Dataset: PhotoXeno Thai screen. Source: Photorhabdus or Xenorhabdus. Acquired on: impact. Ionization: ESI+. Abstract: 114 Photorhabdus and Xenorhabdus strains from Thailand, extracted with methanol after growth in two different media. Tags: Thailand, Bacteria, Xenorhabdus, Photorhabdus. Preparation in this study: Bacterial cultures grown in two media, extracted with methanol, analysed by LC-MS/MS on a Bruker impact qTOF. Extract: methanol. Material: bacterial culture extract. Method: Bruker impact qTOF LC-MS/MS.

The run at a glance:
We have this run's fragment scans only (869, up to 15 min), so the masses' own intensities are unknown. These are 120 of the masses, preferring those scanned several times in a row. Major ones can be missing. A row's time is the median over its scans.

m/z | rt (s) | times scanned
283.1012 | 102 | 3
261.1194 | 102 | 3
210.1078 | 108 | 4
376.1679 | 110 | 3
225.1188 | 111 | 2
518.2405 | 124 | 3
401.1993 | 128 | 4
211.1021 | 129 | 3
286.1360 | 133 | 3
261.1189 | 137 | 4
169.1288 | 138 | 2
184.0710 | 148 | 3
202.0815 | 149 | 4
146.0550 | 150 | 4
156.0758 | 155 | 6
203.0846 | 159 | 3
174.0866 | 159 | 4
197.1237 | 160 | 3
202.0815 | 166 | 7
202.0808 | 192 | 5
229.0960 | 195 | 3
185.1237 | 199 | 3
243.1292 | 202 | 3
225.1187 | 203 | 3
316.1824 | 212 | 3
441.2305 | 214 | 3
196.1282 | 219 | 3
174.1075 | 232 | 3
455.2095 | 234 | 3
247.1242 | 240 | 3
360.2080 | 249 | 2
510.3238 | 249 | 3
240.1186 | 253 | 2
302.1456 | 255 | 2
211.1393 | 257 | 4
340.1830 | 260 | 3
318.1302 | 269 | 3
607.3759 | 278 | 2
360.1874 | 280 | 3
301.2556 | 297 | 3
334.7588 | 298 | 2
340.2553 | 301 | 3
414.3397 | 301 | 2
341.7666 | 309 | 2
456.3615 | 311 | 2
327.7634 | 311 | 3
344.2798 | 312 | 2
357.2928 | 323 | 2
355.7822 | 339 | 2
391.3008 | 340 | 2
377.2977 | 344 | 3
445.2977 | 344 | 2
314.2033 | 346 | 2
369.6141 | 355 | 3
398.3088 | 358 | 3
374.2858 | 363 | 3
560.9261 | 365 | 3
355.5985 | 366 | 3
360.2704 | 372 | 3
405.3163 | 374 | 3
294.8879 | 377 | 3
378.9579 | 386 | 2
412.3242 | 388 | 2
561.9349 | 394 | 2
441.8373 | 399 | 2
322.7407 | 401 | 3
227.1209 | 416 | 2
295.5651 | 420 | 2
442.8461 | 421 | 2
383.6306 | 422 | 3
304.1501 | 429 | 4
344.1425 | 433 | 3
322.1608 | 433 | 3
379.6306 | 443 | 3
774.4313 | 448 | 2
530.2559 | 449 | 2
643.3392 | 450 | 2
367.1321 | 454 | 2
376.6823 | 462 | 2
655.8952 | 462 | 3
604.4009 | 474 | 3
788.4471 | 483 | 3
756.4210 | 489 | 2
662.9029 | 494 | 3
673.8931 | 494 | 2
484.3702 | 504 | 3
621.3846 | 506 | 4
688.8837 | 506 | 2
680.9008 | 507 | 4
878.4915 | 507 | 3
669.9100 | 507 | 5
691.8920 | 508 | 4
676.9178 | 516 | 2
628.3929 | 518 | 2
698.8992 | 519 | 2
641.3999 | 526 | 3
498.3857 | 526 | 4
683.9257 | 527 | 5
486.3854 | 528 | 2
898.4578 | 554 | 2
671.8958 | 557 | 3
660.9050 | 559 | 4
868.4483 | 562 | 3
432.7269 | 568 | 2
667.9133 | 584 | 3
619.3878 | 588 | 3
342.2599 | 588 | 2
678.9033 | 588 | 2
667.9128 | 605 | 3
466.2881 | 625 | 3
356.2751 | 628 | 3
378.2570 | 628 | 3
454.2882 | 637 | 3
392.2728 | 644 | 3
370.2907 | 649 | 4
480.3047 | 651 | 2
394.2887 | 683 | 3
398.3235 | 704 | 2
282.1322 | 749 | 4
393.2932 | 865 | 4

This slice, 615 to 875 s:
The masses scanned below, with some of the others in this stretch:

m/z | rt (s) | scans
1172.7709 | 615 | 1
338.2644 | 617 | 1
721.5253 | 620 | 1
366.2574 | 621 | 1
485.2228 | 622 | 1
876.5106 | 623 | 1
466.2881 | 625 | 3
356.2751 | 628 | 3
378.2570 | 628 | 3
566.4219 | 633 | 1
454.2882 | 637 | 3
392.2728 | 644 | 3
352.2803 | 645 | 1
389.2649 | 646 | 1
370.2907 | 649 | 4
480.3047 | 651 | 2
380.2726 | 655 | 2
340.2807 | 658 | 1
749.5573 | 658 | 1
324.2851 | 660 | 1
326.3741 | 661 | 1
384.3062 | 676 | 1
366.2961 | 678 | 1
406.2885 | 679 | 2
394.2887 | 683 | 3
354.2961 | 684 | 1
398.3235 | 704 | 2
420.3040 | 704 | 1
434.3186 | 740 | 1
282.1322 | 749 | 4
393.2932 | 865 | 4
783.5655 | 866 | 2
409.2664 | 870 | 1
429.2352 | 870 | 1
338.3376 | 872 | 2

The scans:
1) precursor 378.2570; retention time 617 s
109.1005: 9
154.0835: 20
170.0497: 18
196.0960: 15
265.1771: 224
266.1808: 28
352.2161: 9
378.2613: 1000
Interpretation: Ion C20H37NNaO4+, likely [M+Na]+ of C20H37NO4; structure open. Estimated probability 0.89. Class: Carboxylic acids and derivatives. Another ion of the same compound would help confirm this.
Peak formulas, by exact mass: 378.2613 C20H37NNaO4+ (precursor) | 196.0960 C10H14NO3+ | 109.1005 C8H13+

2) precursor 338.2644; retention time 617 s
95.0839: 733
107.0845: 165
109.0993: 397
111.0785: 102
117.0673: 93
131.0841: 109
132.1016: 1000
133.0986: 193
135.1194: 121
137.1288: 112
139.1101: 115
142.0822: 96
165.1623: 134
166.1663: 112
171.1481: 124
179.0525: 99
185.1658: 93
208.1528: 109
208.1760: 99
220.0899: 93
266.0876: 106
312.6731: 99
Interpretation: Best ion formula, uncertain: C20H36NO3+. Estimated probability 0.83.
Peak formulas, by exact mass: 165.1623 C12H21+ | 139.1101 C9H15O+ | 133.0986 C10H13+ | 132.1016 C6H14NO2+ | 131.0841 C10H11+ | 117.0673 C9H9+ | 111.0785 C7H11O+ | 109.0993 C8H13+ | 107.0845 C8H11+ | 95.0839 C7H11+

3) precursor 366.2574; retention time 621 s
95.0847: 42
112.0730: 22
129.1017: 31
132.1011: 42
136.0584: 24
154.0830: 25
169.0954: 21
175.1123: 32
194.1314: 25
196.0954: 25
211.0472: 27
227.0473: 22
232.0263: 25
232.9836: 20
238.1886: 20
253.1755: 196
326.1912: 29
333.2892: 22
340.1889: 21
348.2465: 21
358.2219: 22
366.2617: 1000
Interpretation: Ranked ion formulas (unconfirmed): C16H36N3O6+ 0.57. The first would be C16H35N3O6 as [M+H]+. Assuming C16H36N3O6+: fragment formulas: 348.2465 C16H34N3O5+, 238.1886 C13H24N3O+, 196.0954 C10H14NO3+, 175.1123 C12H15O+, 169.0954 C8H13N2O2+, 154.0830 C3H12N3O4+, 136.0584 C4H10NO4+, 132.1011 C6H14NO2+, 95.0847 C7H11+. Losses from the precursor: H2O to 348.2465.

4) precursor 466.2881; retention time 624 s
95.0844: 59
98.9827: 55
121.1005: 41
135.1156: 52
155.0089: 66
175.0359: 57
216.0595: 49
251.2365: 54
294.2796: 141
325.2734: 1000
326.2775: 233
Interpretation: Lipid: LPE 17:1 (C22H44NO7P, [M+H]+). Double-bond position and branching are not determined.
Peak formulas, by exact mass: 325.2734 C20H37O3+ | 294.2796 C19H36NO+ | 251.2365 C17H31O+ | 216.0595 C5H15NO6P+ | 155.0089 C3H8O5P+ | 135.1156 C10H15+ | 121.1005 C9H13+ | 98.9827 H4O4P+ | 95.0844 C7H11+

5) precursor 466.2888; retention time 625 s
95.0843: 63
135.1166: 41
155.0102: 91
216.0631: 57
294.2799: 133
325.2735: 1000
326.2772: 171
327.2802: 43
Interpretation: [M+H]+ of LPE 17:1, C22H44NO7P (rule-based lipid annotation). Double-bond position and branching are not determined.
Peak formulas, by exact mass: 325.2735 C20H37O3+ | 294.2799 C19H36NO+ | 135.1166 C10H15+ | 95.0843 C7H11+

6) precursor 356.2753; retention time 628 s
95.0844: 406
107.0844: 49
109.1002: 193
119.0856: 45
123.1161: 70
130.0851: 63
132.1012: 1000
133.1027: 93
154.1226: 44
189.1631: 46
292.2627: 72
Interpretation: Appears at about the same time as scan 1, and together they fit one molecule, C20H37NO4, as [M+Na]+ there and [M+H]+ here. That would make the ion C20H38NO4+.
Peak formulas, by exact mass: 292.2627 C19H34NO+ | 189.1631 C14H21+ | 154.1226 C9H16NO+ | 132.1012 C6H14NO2+ | 130.0851 C6H12NO2+ | 123.1161 C9H15+ | 119.0856 C9H11+ | 109.1002 C8H13+ | 107.0844 C8H11+ | 95.0844 C7H11+

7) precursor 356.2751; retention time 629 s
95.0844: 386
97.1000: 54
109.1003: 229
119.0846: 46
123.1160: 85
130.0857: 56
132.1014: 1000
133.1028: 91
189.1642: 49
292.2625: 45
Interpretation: This mass peaks at the same time as that of scan 1, and the two masses fit one molecule, C20H37NO4, as [M+Na]+ there and [M+H]+ here. The ion is then C20H38NO4+.
Peak formulas, by exact mass: 292.2625 C19H34NO+ | 189.1642 C14H21+ | 132.1014 C6H14NO2+ | 130.0857 C6H12NO2+ | 123.1160 C9H15+ | 119.0846 C9H11+ | 109.1003 C8H13+ | 97.1000 C7H13+ | 95.0844 C7H11+

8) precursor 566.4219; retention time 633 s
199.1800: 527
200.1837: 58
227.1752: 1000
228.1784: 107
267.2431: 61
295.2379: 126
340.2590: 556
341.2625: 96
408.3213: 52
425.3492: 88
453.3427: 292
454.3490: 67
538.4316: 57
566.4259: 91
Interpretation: Ion C30H56N5O5+, likely [M+H]+ of C30H55N5O5; structure open. Estimated probability 0.99.
Chance of each structure for C30H55N5O5 [M+H]+: CC(C)CC1NC(=O)C(CC(C)C)NC(=O)C(CC(C)C)NC(=O)C(CC(C)C)NC(=O)C(CC(C)C)NC1=O, p=19% | Viscumamide, CCC(C)C1NC(=O)C(CC(C)C)NC(=O)C(C(C)CC)NC(=O)C(CC(C)C)NC(=O)C(CC(C)C)NC1=O, p=13% | Clavatustide C, CCC(C)C1NC(=O)C(CC(C)C)NC(=O)C(CC(C)C)NC(=O)C(CC(C)C)NC(=O)C(C(C)CC)NC1=O, p=7% | Cyclo-(L-Ile-Leu-Leu-Leu-Leu), CCC(C)C1NC(=O)C(CC(C)C)NC(=O)C(CC(C)C)NC(=O)C(CC(C)C)NC(=O)C(CC(C)C)NC1=O, p=7% | not listed, p=54%
Peak formulas, by exact mass: 566.4259 C30H56N5O5+ (precursor) | 538.4316 C29H56N5O4+ | 340.2590 C18H34N3O3+ | 267.2431 C16H31N2O+ | 227.1752 C12H23N2O2+ | 199.1800 C11H23N2O+

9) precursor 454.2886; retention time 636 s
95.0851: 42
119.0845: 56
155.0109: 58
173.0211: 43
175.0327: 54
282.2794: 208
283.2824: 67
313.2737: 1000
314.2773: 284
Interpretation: Level 3: LPE 16:0 | C21H44NO7P | [M+H]+.
Peak formulas, by exact mass: 313.2737 C19H37O3+ | 282.2794 C18H36NO+ | 119.0845 C9H11+ | 95.0851 C7H11+

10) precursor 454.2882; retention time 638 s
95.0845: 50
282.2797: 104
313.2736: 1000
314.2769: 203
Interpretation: Fragments are those of a lysophosphatidylethanolamine. Mass fits LPE 16:0, C21H44NO7P, as [M+H]+. The spectrum gives chain length, not branching or attachment site.
Peak formulas, by exact mass: 313.2736 C19H37O3+ | 282.2797 C18H36NO+ | 95.0845 C7H11+

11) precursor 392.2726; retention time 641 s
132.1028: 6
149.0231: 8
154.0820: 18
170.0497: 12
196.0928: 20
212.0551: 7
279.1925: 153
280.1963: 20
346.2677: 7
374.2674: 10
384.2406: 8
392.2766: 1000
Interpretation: Ion C21H39NNaO4+, likely [M+Na]+ of C21H39NO4; structure open. Another ion of the same compound would help confirm this. Estimated probability 0.74.
Peak formulas, by exact mass: 392.2766 C21H39NNaO4+ (precursor) | 374.2674 C21H37NNaO3+ | 346.2677 C20H37NNaO2+ | 196.0928 C8H15NNaO3+ | 154.0820 C6H13NNaO2+ | 132.1028 C6H14NO2+

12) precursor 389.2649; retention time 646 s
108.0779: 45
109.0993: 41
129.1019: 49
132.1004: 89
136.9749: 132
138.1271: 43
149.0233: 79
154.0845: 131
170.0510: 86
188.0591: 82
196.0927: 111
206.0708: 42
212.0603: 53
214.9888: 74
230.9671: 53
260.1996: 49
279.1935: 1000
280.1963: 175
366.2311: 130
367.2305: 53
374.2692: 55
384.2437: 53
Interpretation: Best ion formula, uncertain: C24H37O4+. Another ion of the same compound would help confirm this. Estimated probability 0.63.
Peak formulas, by exact mass: 279.1935 C17H27O3+ | 149.0233 C8H5O3+ | 109.0993 C8H13+

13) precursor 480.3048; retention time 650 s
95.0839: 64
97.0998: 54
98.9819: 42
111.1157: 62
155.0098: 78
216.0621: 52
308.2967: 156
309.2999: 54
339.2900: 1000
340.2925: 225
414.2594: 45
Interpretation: Lipid: LPE 18:1 (C23H46NO7P, [M+H]+).
Peak formulas, by exact mass: 414.2594 C18H41NO7P+ | 339.2900 C21H39O3+ | 308.2967 C20H38NO+ | 155.0098 C3H8O5P+ | 111.1157 C8H15+ | 98.9819 H4O4P+ | 97.0998 C7H13+ | 95.0839 C7H11+

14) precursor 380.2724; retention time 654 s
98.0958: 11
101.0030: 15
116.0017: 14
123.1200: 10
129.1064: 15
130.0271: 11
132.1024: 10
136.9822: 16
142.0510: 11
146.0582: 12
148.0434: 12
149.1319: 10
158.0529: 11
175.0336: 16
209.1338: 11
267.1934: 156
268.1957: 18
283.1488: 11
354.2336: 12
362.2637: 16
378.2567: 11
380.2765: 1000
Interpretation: Ion C20H39NNaO4+, likely [M+Na]+ of C20H39NO4; structure open. Another ion of the same compound would help confirm this. Estimated probability 0.85.
Peak formulas, by exact mass: 380.2765 C20H39NNaO4+ (precursor) | 362.2637 C20H37NNaO3+ | 149.1319 C11H17+ | 132.1024 C6H14NO2+ | 98.0958 C6H12N+

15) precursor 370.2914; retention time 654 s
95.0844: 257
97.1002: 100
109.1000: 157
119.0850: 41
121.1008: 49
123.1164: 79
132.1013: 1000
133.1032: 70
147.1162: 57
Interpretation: Best ion formula, uncertain: C21H40NO4+. Estimated probability 0.80.
Peak formulas, by exact mass: 147.1162 C11H15+ | 132.1013 C6H14NO2+ | 123.1164 C9H15+ | 121.1008 C9H13+ | 119.0850 C9H11+ | 109.1000 C8H13+ | 97.1002 C7H13+ | 95.0844 C7H11+

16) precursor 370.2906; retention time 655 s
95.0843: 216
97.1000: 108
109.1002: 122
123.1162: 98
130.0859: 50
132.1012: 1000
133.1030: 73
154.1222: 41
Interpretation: Best ion formula, uncertain: C21H40NO4+. Estimated probability 0.80. Class: Carboxylic acids and derivatives.
Peak formulas, by exact mass: 154.1222 C9H16NO+ | 132.1012 C6H14NO2+ | 130.0859 C6H12NO2+ | 123.1162 C9H15+ | 109.1002 C8H13+ | 97.1000 C7H13+ | 95.0843 C7H11+

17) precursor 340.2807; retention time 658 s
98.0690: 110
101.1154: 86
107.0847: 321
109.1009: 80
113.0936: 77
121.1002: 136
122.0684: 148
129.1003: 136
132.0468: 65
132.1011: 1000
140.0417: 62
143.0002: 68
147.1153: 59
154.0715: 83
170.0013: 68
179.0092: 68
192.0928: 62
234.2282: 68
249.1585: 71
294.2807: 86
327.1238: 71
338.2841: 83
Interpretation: Best ion formula, uncertain: C20H38NO3+. Estimated probability 0.80.
Peak formulas, by exact mass: 294.2807 C19H36NO+ | 147.1153 C11H15+ | 132.1011 C6H14NO2+ | 121.1002 C9H13+ | 113.0936 C7H13O+ | 109.1009 C8H13+ | 107.0847 C8H11+

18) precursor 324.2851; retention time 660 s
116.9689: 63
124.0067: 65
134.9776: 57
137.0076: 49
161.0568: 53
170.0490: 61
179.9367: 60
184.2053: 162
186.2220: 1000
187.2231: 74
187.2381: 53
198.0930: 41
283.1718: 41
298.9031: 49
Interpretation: Best ion formula, uncertain: C20H38NO2+. A better scan would help confirm this. Estimated probability 0.76.
Peak formulas, by exact mass: 186.2220 C12H28N+ | 184.2053 C12H26N+

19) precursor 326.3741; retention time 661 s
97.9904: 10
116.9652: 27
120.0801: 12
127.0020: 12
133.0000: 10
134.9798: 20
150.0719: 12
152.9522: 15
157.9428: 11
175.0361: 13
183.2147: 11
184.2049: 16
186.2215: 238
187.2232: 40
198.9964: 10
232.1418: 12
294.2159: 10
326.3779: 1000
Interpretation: [M]+ of C22H48N; a weak lead is Didecyl-dimethylammonium, CCCCCCCCCC[N+](C)(C)CCCCCCCCCC or something close to it. Estimated probability 0.58.
Peak formulas, by exact mass: 326.3779 C22H48N+ (precursor) | 186.2215 C12H28N+ | 184.2049 C12H26N+

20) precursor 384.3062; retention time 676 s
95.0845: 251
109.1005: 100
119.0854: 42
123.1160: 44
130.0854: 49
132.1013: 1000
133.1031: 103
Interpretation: Best ion formula, uncertain: C22H42NO4+. Estimated probability 0.89. Class: Carboxylic acids and derivatives.
Peak formulas, by exact mass: 132.1013 C6H14NO2+ | 130.0854 C6H12NO2+ | 123.1160 C9H15+ | 119.0854 C9H11+ | 109.1005 C8H13+ | 95.0845 C7H11+

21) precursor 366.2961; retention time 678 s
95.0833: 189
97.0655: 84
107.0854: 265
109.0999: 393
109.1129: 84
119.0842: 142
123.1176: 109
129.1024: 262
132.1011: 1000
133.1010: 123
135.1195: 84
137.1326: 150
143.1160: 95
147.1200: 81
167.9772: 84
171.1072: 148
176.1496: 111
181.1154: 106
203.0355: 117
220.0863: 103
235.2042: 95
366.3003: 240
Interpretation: Best ion formula, uncertain: C22H40NO3+. Estimated probability 0.87.
Peak formulas, by exact mass: 366.3003 C22H40NO3+ (precursor) | 235.2042 C16H27O+ | 137.1326 C10H17+ | 133.1010 C10H13+ | 132.1011 C6H14NO2+ | 123.1176 C9H15+ | 119.0842 C9H11+ | 109.0999 C8H13+ | 107.0854 C8H11+ | 97.0655 C6H9O+ | 95.0833 C7H11+

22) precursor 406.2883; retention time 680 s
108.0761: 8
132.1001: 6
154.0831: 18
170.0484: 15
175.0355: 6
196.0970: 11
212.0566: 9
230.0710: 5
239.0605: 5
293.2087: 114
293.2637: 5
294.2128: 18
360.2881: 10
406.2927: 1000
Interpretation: Best ion formula, uncertain: C22H41NNaO4+. Another ion of the same compound would help confirm this. Estimated probability 0.69.
Peak formulas, by exact mass: 406.2927 C22H41NNaO4+ (precursor) | 360.2881 C21H39NNaO2+ | 196.0970 C10H14NO3+ | 154.0831 C6H13NNaO2+ | 132.1001 C6H14NO2+ | 108.0761 C5H11NNa+

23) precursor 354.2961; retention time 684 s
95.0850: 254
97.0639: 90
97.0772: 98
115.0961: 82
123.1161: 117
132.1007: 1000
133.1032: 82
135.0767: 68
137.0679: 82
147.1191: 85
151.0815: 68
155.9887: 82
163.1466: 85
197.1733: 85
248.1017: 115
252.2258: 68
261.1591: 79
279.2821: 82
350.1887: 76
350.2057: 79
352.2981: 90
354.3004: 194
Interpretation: The ion is C21H40NO3+. A better scan would help confirm this. Estimated probability 0.95.
Peak formulas, by exact mass: 163.1466 C12H19+ | 132.1007 C6H14NO2+ | 123.1161 C9H15+ | 97.0639 C6H9O+ | 95.0850 C7H11+

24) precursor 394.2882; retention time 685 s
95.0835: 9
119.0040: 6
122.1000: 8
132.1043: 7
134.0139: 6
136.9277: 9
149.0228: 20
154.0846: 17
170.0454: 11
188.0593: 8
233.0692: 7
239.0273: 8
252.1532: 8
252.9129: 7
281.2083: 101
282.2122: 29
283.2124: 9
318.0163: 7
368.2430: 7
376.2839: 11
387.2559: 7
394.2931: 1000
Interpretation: Ion C21H41NNaO4+, likely [M+Na]+ of C21H41NO4; structure open. Estimated probability 0.83. Class: Carboxylic acids and derivatives. A better scan would help confirm this.
Chance of each structure for C21H41NO4 [M+Na]+: CCCCCCCCCCCCC(O)CC(=O)NC(CC(C)C)C(=O)O (in silico), p=13% | not listed, p=87%
Peak formulas, by exact mass: 394.2931 C21H41NNaO4+ (precursor) | 376.2839 C21H39NNaO3+ | 252.1532 C12H23NNaO3+

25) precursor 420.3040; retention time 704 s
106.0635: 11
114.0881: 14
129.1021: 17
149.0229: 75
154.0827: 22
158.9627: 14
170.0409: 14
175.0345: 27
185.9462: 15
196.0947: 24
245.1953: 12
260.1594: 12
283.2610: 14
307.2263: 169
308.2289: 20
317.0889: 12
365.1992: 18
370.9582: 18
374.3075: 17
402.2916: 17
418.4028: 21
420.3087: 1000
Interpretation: Ion C23H43NNaO4+, likely [M+Na]+ of C23H43NO4; structure open. Another ion of the same compound would help confirm this. Estimated probability 0.87.
Peak formulas, by exact mass: 420.3087 C23H43NNaO4+ (precursor) | 402.2916 C23H41NNaO3+ | 307.2263 C19H31O3+ | 283.2610 C18H35O2+ | 260.1594 C14H23NNaO2+ | 170.0409 C5H9NNaO4+ | 154.0827 C6H13NNaO2+

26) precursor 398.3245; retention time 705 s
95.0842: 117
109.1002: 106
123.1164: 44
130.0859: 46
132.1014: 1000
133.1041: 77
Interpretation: Elutes with scan 25, and the two masses fit one molecule, C23H43NO4, as [M+Na]+ there and [M+H]+ here. That would make the ion C23H44NO4+.
Peak formulas, by exact mass: 132.1014 C6H14NO2+ | 130.0859 C6H12NO2+ | 123.1164 C9H15+ | 109.1002 C8H13+ | 95.0842 C7H11+

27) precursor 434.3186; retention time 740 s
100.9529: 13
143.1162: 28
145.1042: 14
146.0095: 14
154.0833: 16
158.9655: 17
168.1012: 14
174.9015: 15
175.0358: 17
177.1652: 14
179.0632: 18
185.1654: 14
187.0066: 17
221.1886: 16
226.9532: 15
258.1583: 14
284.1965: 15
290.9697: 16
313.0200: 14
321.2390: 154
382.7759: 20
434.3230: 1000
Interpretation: Ion C24H45NNaO4+, likely [M+Na]+ of C24H45NO4; structure open. A better scan would help confirm this. Estimated probability 0.90.
Peak formulas, by exact mass: 434.3230 C24H45NNaO4+ (precursor) | 168.1012 C9H14NO2+ | 154.0833 C6H13NNaO2+

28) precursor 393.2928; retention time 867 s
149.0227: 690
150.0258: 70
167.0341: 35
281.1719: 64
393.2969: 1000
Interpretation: Ion C22H42NaO4+, likely [M+Na]+ of C22H42O4; structure open.

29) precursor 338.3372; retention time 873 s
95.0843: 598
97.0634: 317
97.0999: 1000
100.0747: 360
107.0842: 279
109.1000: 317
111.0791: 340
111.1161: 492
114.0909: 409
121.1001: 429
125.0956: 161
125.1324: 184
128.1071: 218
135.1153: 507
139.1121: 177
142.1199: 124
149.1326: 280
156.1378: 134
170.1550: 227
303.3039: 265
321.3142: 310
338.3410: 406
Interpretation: A weak lead: FA 22:1 amide, C22H43NO, [M+H]+. Estimated probability 0.50.
Peak formulas, by exact mass: 338.3410 C22H44NO+ (precursor) | 321.3142 C22H41O+ | 303.3039 C22H39+ | 156.1378 C9H18NO+ | 149.1326 C11H17+ | 142.1199 C8H16NO+ | 139.1121 C9H15O+ | 135.1153 C10H15+ | 128.1071 C7H14NO+ | 125.1324 C9H17+ | 125.0956 C8H13O+ | 121.1001 C9H13+ | 114.0909 C6H12NO+ | 111.1161 C8H15+ | 111.0791 C7H11O+ | 109.1000 C8H13+ | 107.0842 C8H11+ | 100.0747 C5H10NO+ | 97.0999 C7H13+ | 97.0634 C6H9O+ | 95.0843 C7H11+

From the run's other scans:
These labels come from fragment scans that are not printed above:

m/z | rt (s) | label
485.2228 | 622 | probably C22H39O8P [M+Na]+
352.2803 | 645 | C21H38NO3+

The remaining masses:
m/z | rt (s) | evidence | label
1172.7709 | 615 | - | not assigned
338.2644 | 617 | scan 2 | tentatively C20H36NO3+
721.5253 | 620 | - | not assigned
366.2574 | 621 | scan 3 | not assigned
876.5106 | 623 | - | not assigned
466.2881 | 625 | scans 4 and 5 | LPE 17:1, C22H44NO7P [M+H]+
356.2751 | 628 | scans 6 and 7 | probably C20H37NO4 [M+H]+
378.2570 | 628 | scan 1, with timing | probably [M+Na]+ of the molecule that gives 356.2751 (C20H37NO4)
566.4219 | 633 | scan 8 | probably C30H55N5O5 [M+H]+
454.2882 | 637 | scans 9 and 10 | LPE 16:0, C21H44NO7P [M+H]+
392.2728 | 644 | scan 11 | probably C21H39NO4 [M+Na]+
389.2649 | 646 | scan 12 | tentatively C24H37O4+
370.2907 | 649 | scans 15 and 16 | tentatively C21H40NO4+
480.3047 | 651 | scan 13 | LPE 18:1, C23H46NO7P [M+H]+
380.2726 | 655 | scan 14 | probably C20H39NO4 [M+Na]+
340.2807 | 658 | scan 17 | tentatively C20H38NO3+
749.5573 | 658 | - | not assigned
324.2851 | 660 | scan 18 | tentatively C20H38NO2+
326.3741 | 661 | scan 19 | tentatively Didecyl-dimethylammonium or an isomer, C22H48N [M]+, usually a lab contaminant
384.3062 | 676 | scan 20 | tentatively C22H42NO4+
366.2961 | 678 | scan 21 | tentatively C22H40NO3+
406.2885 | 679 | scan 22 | tentatively C22H41NNaO4+
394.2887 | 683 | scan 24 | probably C21H41NO4 [M+Na]+
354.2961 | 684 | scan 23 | probably C21H40NO3+
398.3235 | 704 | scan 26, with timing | probably [M+H]+ of the molecule that gives 420.3040 (C23H43NO4)
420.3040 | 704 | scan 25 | probably C23H43NO4 [M+Na]+
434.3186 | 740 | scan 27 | probably C24H45NO4 [M+Na]+
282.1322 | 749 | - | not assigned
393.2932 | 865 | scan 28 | probably C22H42O4 [M+Na]+
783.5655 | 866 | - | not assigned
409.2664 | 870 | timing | probably [M+K]+ of the molecule that gives 393.2932 (C22H42O4)
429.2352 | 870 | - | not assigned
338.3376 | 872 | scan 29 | tentatively FA 22:1 amide, C22H43NO [M+H]+, usually a lab contaminant

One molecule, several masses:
- At 628 s, 2 masses probably come from one molecule, C20H37NO4: 356.2751 [M+H]+ and 378.2570 [M+Na]+.
- At 704 s, 2 masses probably come from one molecule, C23H43NO4: 420.3040 [M+Na]+ and 398.3235 [M+H]+.
- At 865 s, 2 masses probably come from one molecule, C22H42O4: 393.2932 [M+Na]+ and 409.2664 [M+K]+.